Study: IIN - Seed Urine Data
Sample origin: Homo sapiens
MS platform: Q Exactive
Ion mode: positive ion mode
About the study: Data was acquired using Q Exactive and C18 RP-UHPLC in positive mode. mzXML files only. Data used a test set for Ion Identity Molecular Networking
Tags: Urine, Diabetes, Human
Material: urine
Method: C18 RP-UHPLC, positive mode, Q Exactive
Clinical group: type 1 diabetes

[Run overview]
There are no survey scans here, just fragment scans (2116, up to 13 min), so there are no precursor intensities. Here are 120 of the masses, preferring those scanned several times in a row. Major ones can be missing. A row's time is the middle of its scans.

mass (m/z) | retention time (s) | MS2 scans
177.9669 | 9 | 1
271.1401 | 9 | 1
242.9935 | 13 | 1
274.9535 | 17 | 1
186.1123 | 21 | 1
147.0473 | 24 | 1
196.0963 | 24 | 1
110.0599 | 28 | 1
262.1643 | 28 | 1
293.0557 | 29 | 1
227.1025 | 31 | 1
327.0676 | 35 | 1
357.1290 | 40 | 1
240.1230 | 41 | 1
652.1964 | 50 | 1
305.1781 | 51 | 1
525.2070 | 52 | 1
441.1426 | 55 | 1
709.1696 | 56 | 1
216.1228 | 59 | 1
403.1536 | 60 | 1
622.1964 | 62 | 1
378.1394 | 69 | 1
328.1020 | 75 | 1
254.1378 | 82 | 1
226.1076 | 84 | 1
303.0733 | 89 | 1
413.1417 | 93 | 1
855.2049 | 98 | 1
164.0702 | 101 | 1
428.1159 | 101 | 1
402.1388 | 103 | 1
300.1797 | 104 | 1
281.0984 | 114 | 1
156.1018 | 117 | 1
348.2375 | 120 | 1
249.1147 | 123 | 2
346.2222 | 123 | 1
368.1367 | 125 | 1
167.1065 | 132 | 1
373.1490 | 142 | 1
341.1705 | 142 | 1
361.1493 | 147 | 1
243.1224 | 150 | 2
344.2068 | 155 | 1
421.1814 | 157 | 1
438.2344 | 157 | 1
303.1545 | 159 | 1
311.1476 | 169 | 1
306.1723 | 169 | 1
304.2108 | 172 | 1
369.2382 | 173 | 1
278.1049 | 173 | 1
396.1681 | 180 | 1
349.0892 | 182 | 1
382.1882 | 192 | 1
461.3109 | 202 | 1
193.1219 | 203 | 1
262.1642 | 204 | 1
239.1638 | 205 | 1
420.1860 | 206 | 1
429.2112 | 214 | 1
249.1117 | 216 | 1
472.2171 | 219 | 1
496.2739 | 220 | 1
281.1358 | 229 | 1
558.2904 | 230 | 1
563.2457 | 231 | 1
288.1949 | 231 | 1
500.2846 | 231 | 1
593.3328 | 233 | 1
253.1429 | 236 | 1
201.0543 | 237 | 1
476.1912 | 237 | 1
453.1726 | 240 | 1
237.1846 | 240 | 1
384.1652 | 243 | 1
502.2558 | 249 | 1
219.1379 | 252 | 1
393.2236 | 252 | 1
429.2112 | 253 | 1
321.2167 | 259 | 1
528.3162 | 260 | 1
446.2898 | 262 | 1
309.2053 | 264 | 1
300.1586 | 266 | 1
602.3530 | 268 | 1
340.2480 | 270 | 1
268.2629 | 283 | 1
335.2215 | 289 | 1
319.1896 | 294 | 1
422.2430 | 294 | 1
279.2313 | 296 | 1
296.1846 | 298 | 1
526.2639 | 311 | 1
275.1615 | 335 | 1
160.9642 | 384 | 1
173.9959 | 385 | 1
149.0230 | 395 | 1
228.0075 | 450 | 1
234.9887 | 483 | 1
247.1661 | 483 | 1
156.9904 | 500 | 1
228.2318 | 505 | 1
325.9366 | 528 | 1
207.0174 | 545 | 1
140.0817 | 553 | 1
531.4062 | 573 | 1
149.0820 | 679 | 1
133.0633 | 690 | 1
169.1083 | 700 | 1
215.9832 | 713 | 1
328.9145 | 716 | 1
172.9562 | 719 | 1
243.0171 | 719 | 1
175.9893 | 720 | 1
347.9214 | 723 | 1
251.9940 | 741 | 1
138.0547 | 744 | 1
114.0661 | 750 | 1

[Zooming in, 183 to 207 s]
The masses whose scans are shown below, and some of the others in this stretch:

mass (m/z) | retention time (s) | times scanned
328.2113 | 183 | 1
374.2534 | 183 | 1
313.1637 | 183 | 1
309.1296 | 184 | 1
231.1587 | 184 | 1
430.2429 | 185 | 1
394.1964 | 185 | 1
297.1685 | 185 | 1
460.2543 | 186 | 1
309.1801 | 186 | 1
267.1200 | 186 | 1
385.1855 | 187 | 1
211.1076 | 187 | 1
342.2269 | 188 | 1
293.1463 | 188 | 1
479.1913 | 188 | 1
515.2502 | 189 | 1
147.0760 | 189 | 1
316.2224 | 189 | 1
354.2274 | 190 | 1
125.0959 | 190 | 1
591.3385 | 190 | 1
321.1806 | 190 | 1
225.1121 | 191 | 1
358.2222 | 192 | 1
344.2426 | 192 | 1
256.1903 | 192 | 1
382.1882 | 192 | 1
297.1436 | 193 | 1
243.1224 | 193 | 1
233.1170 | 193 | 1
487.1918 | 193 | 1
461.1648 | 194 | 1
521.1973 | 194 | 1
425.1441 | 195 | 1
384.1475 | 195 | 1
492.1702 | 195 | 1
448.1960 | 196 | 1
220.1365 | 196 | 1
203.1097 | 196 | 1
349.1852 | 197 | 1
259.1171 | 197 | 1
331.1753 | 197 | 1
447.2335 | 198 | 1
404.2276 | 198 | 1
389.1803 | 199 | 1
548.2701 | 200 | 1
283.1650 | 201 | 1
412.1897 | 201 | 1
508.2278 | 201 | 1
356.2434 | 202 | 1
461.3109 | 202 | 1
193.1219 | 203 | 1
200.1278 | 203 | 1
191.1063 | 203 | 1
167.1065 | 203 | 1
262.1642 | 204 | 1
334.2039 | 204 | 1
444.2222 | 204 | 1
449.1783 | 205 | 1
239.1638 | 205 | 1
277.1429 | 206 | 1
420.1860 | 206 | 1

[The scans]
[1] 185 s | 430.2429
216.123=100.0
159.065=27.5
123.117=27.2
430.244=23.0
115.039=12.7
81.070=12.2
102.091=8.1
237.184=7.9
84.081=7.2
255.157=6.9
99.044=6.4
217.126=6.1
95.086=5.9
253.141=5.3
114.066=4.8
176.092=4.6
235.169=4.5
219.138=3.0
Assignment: [M+H]+ of C21H35NO8, probably COC(=O)CCC(=O)OCCN1C(C)(C)CC(OC(=O)CCC(=O)OC)CC1(C)C. (p = 0.76).
Peaks: 430.244 C21H36NO8+ precursor; 237.184 C15H25O2+; 235.169 C15H23O2+; 216.123 C10H18NO4+; 176.092 C7H14NO4+; 159.065 C7H11O4+; 123.117 C9H15+; 115.039 C5H7O3+; 102.091 C5H12NO+; 99.044 C5H7O2+; 95.086 C7H11+; 84.081 C5H10N+ tetrahydropyridinium (piperidine type); 81.070 C6H9+
Possible structures for C21H35NO8 [M+H]+ (probability): COC(=O)CCC(=O)OCCN1C(C)(C)CC(OC(=O)CCC(=O)OC)CC1(C)C 0.76; something else 0.24

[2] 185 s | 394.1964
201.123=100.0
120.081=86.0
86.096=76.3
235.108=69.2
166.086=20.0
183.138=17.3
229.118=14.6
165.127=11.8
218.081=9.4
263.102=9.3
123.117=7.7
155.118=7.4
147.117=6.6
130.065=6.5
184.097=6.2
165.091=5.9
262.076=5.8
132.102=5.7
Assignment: [M+H]+ of C19H27N3O6; a weak lead is Leu-Phe-Asp, CC(C)CC(N)C(=O)NC(Cc1ccccc1)C(=O)NC(CC(=O)O)C(=O)O or something close to it. (p = 0.52).
Peaks: 263.102 C13H15N2O4+; 235.108 C12H15N2O3+; 229.118 C10H17N2O4+; 218.081 C12H12NO3+; 201.123 C9H17N2O3+; 184.097 C9H14NO3+; 183.138 C11H19O2+; 166.086 C9H12NO2+; 165.127 C11H17O+; 165.091 C10H13O2+; 155.118 C8H15N2O+; 147.117 C11H15+; 132.102 C6H14NO2+; 130.065 C9H8N+; 123.117 C9H15+; 120.081 C8H10N+; 86.096 C5H12N+

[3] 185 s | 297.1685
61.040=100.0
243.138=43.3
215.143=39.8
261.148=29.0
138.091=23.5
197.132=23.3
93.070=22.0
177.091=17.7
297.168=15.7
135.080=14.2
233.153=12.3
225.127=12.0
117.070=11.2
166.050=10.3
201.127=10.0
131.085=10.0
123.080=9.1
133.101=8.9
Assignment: Ion formula probably C16H25O5+. This ion alone may not settle the call. (p = 0.74).
Peaks: 297.168 C16H25O5+ precursor; 261.148 C16H21O3+; 243.138 C16H19O2+; 233.153 C15H21O2+; 225.127 C16H17O+; 215.143 C15H19O+; 201.127 C14H17O+; 197.132 C15H17+; 177.091 C11H13O2+; 135.080 C9H11O+; 133.101 C10H13+; 131.085 C10H11+; 123.080 C8H11O+; 117.070 C9H9+; 93.070 C7H9+

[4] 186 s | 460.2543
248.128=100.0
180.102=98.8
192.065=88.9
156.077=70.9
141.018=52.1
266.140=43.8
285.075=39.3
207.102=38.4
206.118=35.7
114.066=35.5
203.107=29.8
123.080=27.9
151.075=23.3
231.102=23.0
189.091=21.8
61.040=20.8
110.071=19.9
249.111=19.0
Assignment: Formula candidates: C23H34N5O5+ 0.09. Small ions: 156.077 C6H10N3O2+, 123.080 C8H11O+, 114.066 C4H8N3O+.

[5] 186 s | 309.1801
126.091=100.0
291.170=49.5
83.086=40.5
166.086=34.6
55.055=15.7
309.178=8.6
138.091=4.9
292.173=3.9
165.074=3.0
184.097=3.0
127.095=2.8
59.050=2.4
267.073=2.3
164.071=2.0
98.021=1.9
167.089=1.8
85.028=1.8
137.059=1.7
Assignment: Level 4: C16H24N2O4 | [M+H]+.
Peaks: 309.178 C16H25N2O4+ precursor; 291.170 C16H23N2O3+; 166.086 C9H12NO2+; 138.091 C8H12NO+; 126.091 C7H12NO+; 83.086 C6H11+; 55.055 C4H7+

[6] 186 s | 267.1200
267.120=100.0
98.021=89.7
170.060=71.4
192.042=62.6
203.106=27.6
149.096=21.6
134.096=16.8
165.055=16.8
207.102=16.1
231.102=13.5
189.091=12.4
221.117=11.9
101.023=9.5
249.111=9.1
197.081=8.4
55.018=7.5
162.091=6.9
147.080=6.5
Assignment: Ion formula C12H20NaO5+; adduct and structure open. This ion alone may not settle the call.

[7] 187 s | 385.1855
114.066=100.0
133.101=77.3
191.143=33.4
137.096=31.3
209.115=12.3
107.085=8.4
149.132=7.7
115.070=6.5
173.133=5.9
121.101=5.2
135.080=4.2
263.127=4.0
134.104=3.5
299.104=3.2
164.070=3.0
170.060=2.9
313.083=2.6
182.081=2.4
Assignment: Likely formula C19H28O8 ([M+H]+, ion C19H29O8+). (p = 0.89). Likely class: Fatty Acyls.
Peaks: 191.143 C13H19O+; 173.133 C13H17+; 149.132 C11H17+; 137.096 C9H13O+; 135.080 C9H11O+; 133.101 C10H13+; 121.101 C9H13+; 107.085 C8H11+
Possible structures for C19H28O8 [M+H]+ (probability): CC1=CC(=O)CC(C)(C)C1C=CC(C)OC1OC(C(=O)O)C(O)C(O)C1O (in silico) 0.13; something else 0.87

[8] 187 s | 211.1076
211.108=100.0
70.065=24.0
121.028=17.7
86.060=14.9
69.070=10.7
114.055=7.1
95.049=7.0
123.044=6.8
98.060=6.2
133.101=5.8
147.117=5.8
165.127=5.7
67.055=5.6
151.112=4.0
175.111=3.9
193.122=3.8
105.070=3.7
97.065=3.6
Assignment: Ion formula probably C10H15N2O3+. (p = 0.59).
Peaks: 211.108 C10H15N2O3+ precursor; 123.044 C7H7O2+; 121.028 C7H5O2+; 114.055 C5H8NO2+; 105.070 C8H9+; 98.060 C5H8NO+; 97.065 C6H9O+; 95.049 C6H7O+; 86.060 C4H8NO+; 70.065 C4H8N+; 69.070 C5H9+; 67.055 C5H7+
Possible structures for C10H14N2O3 [M+H]+ (probability): Cyclic-Pro-hyp, O=C1C2CC(O)CN2C(=O)C2CCCN12 0.31; something else 0.69

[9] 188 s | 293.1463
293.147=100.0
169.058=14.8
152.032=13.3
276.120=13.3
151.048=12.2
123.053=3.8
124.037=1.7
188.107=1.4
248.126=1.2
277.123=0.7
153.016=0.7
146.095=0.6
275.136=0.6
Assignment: Ion formula C13H22N2NaO4+; adduct and structure open. (p = 1.00). Likely class: Carboxylic acids and derivatives.
Peaks: 293.147 C13H22N2NaO4+ precursor; 276.120 C13H19NNaO4+; 248.126 C12H19NNaO3+; 188.107 C12H14NO+; 169.058 C5H10N2NaO3+; 153.016 C5H6NaO4+; 152.032 C5H7NNaO3+; 151.048 C5H8N2NaO2+; 146.095 C10H12N+; 124.037 C4H7NNaO2+; 123.053 C4H8N2NaO+

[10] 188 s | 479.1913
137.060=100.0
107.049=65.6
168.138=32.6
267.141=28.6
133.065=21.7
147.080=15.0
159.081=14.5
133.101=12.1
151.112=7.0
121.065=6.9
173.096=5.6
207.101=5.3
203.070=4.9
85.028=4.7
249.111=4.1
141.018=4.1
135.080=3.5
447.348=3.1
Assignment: Likely formula C24H30O10 ([M+H]+, ion C24H31O10+). A better scan would help confirm this. (p = 0.84).
Peaks: 249.111 C14H17O4+; 207.101 C12H15O3+; 203.070 C12H11O3+; 173.096 C12H13O+; 159.081 C11H11O+; 151.112 C10H15O+; 147.080 C10H11O+; 141.018 C6H5O4+; 137.060 C8H9O2+; 133.101 C10H13+; 133.065 C9H9O+; 121.065 C8H9O+; 107.049 C7H7O+; 85.028 C4H5O2+

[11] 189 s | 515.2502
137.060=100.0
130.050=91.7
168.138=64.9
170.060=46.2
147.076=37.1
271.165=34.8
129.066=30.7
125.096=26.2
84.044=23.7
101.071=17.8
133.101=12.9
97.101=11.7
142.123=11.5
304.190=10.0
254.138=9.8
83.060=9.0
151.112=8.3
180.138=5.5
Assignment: Likely formula C26H34N4O7 ([M+H]+, ion C26H35N4O7+). (p = 0.76). Likely class: Carboxylic acids and derivatives.
Peaks: 304.190 C18H26NO3+; 271.165 C13H23N2O4+; 254.138 C13H20NO4+; 180.138 C11H18NO+; 170.060 C11H8NO+; 168.138 C10H18NO+; 151.112 C10H15O+; 147.076 C5H11N2O3+; 142.123 C8H16NO+; 137.060 C8H9O2+; 133.101 C10H13+; 130.050 C5H8NO3+; 129.066 C5H9N2O2+; 125.096 C8H13O+; 101.071 C4H9N2O+; 97.101 C7H13+; 84.044 C4H6NO+; 83.060 C4H7N2+

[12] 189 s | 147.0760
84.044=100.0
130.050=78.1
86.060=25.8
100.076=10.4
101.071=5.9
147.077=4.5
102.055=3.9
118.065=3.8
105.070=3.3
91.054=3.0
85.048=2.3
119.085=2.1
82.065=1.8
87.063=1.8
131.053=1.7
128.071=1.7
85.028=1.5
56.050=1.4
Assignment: Ion formula C5H11N2O3+; adduct and structure open. (p = 1.00). Likely class: Carboxylic acids and derivatives.
Peaks: 147.077 C5H11N2O3+ precursor; 130.050 C5H8NO3+; 101.071 C4H9N2O+; 86.060 C4H8NO+; 84.044 C4H6NO+

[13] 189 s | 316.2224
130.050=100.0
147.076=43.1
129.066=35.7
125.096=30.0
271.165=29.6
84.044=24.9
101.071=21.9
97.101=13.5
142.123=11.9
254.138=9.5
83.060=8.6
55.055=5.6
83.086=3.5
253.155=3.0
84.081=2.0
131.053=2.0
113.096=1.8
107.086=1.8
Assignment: Likely formula C15H26N2O4 ([M+NH4]+, ion C15H30N3O4+). (p = 0.77). Likely class: Carboxylic acids and derivatives.
Peaks: 271.165 C13H23N2O4+; 147.076 C5H11N2O3+; 142.123 C8H16NO+; 130.050 C5H8NO3+; 129.066 C5H9N2O2+; 125.096 C8H13O+; 101.071 C4H9N2O+; 97.101 C7H13+; 84.044 C4H6NO+; 83.060 C4H7N2+; 55.055 C4H7+

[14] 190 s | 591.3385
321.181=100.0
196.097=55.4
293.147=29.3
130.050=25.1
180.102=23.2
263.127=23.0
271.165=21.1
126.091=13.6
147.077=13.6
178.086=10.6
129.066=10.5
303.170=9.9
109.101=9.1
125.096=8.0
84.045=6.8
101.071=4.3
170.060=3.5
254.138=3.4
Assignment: Formula candidates: C30H47N4O8+ 0.10. Small ions: 147.077 C5H11N2O3+, 130.050 C5H8NO3+, 129.066 C5H9N2O2+, 125.096 C8H13O+, 109.101 C8H13+, 84.045 C4H6NO+.

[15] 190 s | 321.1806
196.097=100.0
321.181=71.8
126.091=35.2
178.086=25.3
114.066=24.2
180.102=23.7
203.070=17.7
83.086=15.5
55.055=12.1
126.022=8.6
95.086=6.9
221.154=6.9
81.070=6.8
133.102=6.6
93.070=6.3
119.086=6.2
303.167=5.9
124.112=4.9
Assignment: Ion formula probably C17H25N2O4+. (p = 0.77).
Peaks: 321.181 C17H25N2O4+ precursor; 221.154 C14H21O2+; 203.070 C12H11O3+; 196.097 C10H14NO3+; 180.102 C10H14NO2+; 178.086 C10H12NO2+; 133.102 C10H13+; 126.091 C7H12NO+; 124.112 C8H14N+; 119.086 C9H11+; 95.086 C7H11+; 93.070 C7H9+; 83.086 C6H11+; 81.070 C6H9+; 55.055 C4H7+

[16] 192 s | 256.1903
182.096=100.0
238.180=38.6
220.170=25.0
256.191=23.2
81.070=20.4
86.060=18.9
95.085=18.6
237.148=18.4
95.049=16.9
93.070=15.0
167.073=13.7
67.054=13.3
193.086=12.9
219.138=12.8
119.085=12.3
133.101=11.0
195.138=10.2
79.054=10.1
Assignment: Ion formula probably C14H26NO3+. (p = 0.83).
Peaks: 256.191 C14H26NO3+ precursor; 238.180 C14H24NO2+; 220.170 C14H22NO+; 195.138 C12H19O2+; 133.101 C10H13+; 119.085 C9H11+; 95.085 C7H11+; 95.049 C6H7O+; 93.070 C7H9+; 86.060 C4H8NO+; 81.070 C6H9+; 79.054 C6H7+; 67.054 C5H7+

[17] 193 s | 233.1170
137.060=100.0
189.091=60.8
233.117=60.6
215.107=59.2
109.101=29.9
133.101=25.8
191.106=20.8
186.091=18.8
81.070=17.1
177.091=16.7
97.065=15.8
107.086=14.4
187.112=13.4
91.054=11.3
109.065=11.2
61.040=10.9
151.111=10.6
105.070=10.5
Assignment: Ion formula C14H17O3+; adduct and structure open. (p = 1.00).
Peaks: 233.117 C14H17O3+ precursor; 215.107 C14H15O2+; 191.106 C12H15O2+; 189.091 C12H13O2+; 187.112 C13H15O+; 177.091 C11H13O2+; 151.111 C10H15O+; 137.060 C8H9O2+; 133.101 C10H13+; 109.101 C8H13+; 109.065 C7H9O+; 107.086 C8H11+; 105.070 C8H9+; 97.065 C6H9O+; 91.054 C7H7+; 81.070 C6H9+

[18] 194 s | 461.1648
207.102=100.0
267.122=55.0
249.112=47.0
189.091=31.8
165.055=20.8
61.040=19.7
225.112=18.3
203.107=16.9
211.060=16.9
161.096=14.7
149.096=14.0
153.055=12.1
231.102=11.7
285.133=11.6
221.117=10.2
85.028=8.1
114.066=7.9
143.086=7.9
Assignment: Likely formula C20H28O12 ([M+H]+, ion C20H29O12+). (p = 0.94).
Peaks: 285.133 C14H21O6+; 267.122 C14H19O5+; 249.112 C14H17O4+; 231.102 C14H15O3+; 225.112 C12H17O4+; 221.117 C13H17O3+; 211.060 C10H11O5+; 207.102 C12H15O3+; 203.107 C13H15O2+; 189.091 C12H13O2+; 165.055 C9H9O3+; 161.096 C11H13O+; 153.055 C8H9O3+; 149.096 C10H13O+; 143.086 C11H11+; 85.028 C4H5O2+

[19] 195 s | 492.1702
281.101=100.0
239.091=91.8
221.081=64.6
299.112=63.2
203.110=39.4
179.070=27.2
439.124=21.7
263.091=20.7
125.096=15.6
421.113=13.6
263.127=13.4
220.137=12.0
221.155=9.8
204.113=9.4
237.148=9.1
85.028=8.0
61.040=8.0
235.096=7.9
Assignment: Likely formula C20H26O13 ([M+NH4]+, ion C20H30NO13+). (p = 0.98).
Peaks: 439.124 C20H23O11+; 421.113 C20H21O10+; 299.112 C14H19O7+; 281.101 C14H17O6+; 263.127 C15H19O4+; 263.091 C14H15O5+; 239.091 C12H15O5+; 237.148 C14H21O3+; 235.096 C13H15O4+; 221.081 C12H13O4+; 179.070 C10H11O3+; 125.096 C8H13O+; 85.028 C4H5O2+

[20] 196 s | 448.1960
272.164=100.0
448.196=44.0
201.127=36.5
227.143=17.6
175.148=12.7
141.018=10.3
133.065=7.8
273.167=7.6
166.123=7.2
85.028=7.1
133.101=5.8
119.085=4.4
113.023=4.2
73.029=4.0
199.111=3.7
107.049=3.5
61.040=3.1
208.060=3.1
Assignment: Likely formula C23H29NO8 ([M+H]+, ion C23H30NO8+). (p = 0.89).
Peaks: 448.196 C23H30NO8+ precursor; 272.164 C17H22NO2+; 227.143 C16H19O+; 201.127 C14H17O+; 175.148 C13H19+; 166.123 C10H16NO+; 141.018 C6H5O4+; 133.101 C10H13+; 133.065 C9H9O+; 119.085 C9H11+; 113.023 C5H5O3+; 85.028 C4H5O2+

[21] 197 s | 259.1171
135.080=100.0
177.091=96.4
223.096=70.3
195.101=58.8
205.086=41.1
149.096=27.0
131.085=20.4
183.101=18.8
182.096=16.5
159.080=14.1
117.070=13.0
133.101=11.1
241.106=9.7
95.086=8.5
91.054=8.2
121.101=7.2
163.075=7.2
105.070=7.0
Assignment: Likely formula C12H18O6 ([M+H]+, ion C12H19O6+). (p = 0.97).
Peaks: 241.106 C12H17O5+; 223.096 C12H15O4+; 205.086 C12H13O3+; 195.101 C11H15O3+; 183.101 C10H15O3+; 177.091 C11H13O2+; 163.075 C10H11O2+; 159.080 C11H11O+; 149.096 C10H13O+; 135.080 C9H11O+; 133.101 C10H13+; 131.085 C10H11+; 121.101 C9H13+; 117.070 C9H9+; 105.070 C8H9+; 95.086 C7H11+; 91.054 C7H7+

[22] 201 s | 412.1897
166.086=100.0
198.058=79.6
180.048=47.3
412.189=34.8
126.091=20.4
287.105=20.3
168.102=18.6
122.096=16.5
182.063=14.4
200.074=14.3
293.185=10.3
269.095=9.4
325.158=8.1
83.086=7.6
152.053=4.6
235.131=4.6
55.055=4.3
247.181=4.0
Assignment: Ion formula C19H30N3O5S+; adduct and structure open. (p = 0.93).
Peaks: 412.189 C19H30N3O5S+ precursor; 325.158 C16H25N2O3S+; 293.185 C16H25N2O3+; 287.105 C12H19N2O4S+; 269.095 C12H17N2O3S+; 200.074 C9H14NO2S+; 198.058 C9H12NO2S+; 182.063 C9H12NOS+; 180.048 C9H10NOS+; 168.102 C9H14NO2+; 166.086 C9H12NO2+; 152.053 C8H10NS+; 126.091 C7H12NO+; 122.096 C8H12N+; 83.086 C6H11+; 55.055 C4H7+

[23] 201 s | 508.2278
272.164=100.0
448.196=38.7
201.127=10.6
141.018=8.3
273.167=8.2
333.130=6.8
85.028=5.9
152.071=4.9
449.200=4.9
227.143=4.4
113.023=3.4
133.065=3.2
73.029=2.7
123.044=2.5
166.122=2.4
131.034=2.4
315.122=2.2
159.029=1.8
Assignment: Formula candidates: C24H34N3O9+ 0.17. Small ions: 85.028 C4H5O2+.

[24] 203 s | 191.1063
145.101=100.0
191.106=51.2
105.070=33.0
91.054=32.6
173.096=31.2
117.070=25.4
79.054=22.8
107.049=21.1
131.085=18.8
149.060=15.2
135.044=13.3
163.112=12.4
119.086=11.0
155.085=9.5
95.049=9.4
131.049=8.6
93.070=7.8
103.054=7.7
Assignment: Level 3: C12H14O2 | [M+H]+ | CCC=Cc1oc(O)c2c1CCC=C2 or isomer.
Peaks: 191.106 C12H15O2+ precursor; 173.096 C12H13O+; 163.112 C11H15O+; 155.085 C12H11+; 149.060 C9H9O2+; 145.101 C11H13+; 135.044 C8H7O2+; 131.085 C10H11+; 131.049 C9H7O+; 119.086 C9H11+; 117.070 C9H9+; 107.049 C7H7O+; 105.070 C8H9+; 103.054 C8H7+; 95.049 C6H7O+; 93.070 C7H9+; 91.054 C7H7+; 79.054 C6H7+

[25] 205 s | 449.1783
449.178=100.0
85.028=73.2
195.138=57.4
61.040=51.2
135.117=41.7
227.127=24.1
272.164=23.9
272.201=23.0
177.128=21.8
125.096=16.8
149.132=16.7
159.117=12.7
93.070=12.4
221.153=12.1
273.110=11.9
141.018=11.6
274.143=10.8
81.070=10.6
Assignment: Likely formula C21H30O9 ([M+Na]+, ion C21H30NaO9+). This ion alone may not settle the call. (p = 0.92).
Peaks: 449.178 C21H30NaO9+ precursor; 273.110 C14H18NaO4+; 227.127 C12H19O4+; 221.153 C14H21O2+; 195.138 C12H19O2+; 177.128 C12H17O+; 159.117 C12H15+; 149.132 C11H17+; 141.018 C6H5O4+; 135.117 C10H15+; 125.096 C8H13O+; 93.070 C7H9+; 85.028 C4H5O2+; 81.070 C6H9+

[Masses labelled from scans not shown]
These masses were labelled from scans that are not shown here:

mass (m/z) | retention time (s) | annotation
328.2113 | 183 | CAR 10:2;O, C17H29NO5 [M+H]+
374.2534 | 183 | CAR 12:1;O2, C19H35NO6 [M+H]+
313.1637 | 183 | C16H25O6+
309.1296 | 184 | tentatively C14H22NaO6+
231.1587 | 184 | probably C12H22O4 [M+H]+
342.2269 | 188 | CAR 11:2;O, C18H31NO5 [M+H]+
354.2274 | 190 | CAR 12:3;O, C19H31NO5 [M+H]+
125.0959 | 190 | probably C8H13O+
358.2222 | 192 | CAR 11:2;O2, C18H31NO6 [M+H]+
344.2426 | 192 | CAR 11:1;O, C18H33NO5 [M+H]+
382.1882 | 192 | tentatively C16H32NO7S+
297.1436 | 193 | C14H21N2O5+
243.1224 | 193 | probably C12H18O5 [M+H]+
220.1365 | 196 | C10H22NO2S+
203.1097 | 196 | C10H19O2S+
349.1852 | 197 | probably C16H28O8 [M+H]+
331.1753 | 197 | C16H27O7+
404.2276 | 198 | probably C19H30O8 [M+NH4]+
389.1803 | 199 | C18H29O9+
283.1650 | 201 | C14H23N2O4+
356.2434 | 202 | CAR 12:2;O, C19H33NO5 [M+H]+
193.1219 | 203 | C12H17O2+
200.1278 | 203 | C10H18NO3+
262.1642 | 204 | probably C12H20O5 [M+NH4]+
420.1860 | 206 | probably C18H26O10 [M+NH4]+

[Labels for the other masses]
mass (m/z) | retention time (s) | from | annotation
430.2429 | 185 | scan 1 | likely COC(=O)CCC(=O)OCCN1C(C)(C)CC(OC(=O)CCC(=O)OC)CC1(C)C, C21H35NO8 [M+H]+, usually a lab contaminant
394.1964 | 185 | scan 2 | tentatively Leu-Phe-Asp or an isomer, C19H27N3O6 [M+H]+
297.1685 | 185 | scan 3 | tentatively C16H25O5+
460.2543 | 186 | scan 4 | not assigned
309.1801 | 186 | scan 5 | probably C16H24N2O4 [M+H]+
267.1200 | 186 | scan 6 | probably C12H20NaO5+
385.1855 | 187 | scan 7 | probably C19H28O8 [M+H]+
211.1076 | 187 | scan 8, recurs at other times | tentatively C10H15N2O3+ (perhaps background, or a peak's tail)
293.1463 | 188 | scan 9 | C13H22N2NaO4+
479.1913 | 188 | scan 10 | probably C24H30O10 [M+H]+
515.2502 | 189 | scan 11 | probably C26H34N4O7 [M+H]+
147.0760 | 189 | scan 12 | C5H11N2O3+
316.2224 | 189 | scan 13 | probably C15H26N2O4 [M+NH4]+
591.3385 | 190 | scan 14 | not assigned
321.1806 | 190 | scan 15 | tentatively C17H25N2O4+
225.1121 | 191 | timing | probably [M+H-H2O]+ of the molecule that gives 243.1224 (C12H18O5)
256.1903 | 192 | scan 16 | tentatively C14H26NO3+
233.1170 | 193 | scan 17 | C14H17O3+
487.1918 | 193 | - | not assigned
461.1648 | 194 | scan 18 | probably C20H28O12 [M+H]+
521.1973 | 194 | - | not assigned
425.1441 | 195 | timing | probably [M+H-2H2O]+ of the molecule that gives 461.1648 (C20H28O12)
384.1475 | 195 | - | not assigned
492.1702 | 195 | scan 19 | probably C20H26O13 [M+NH4]+
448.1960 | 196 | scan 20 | probably C23H29NO8 [M+H]+
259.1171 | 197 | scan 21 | probably C12H18O6 [M+H]+
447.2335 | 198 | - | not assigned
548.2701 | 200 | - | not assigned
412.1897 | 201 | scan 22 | C19H30N3O5S+
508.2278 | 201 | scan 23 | not assigned
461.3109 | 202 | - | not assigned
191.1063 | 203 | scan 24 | tentatively CCC=Cc1oc(O)c2c1CCC=C2 or an isomer, C12H14O2 [M+H]+
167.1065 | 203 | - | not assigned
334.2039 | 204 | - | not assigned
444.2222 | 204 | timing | probably [M+NH4]+ of the molecule that gives 449.1783 (C21H30O9)
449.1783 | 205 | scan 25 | probably C21H30O9 [M+Na]+
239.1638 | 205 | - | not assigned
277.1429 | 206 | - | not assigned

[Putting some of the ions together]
- At 193 s, 2 masses probably come from one molecule, C12H18O5: 243.1224 [M+H]+ and 225.1121 [M+H-H2O]+.
- At 194 s, 2 masses probably come from one molecule, C20H28O12: 461.1648 [M+H]+ and 425.1441 [M+H-2H2O]+.
- At 205 s, 2 masses probably come from one molecule, C21H30O9: 449.1783 [M+Na]+ and 444.2222 [M+NH4]+.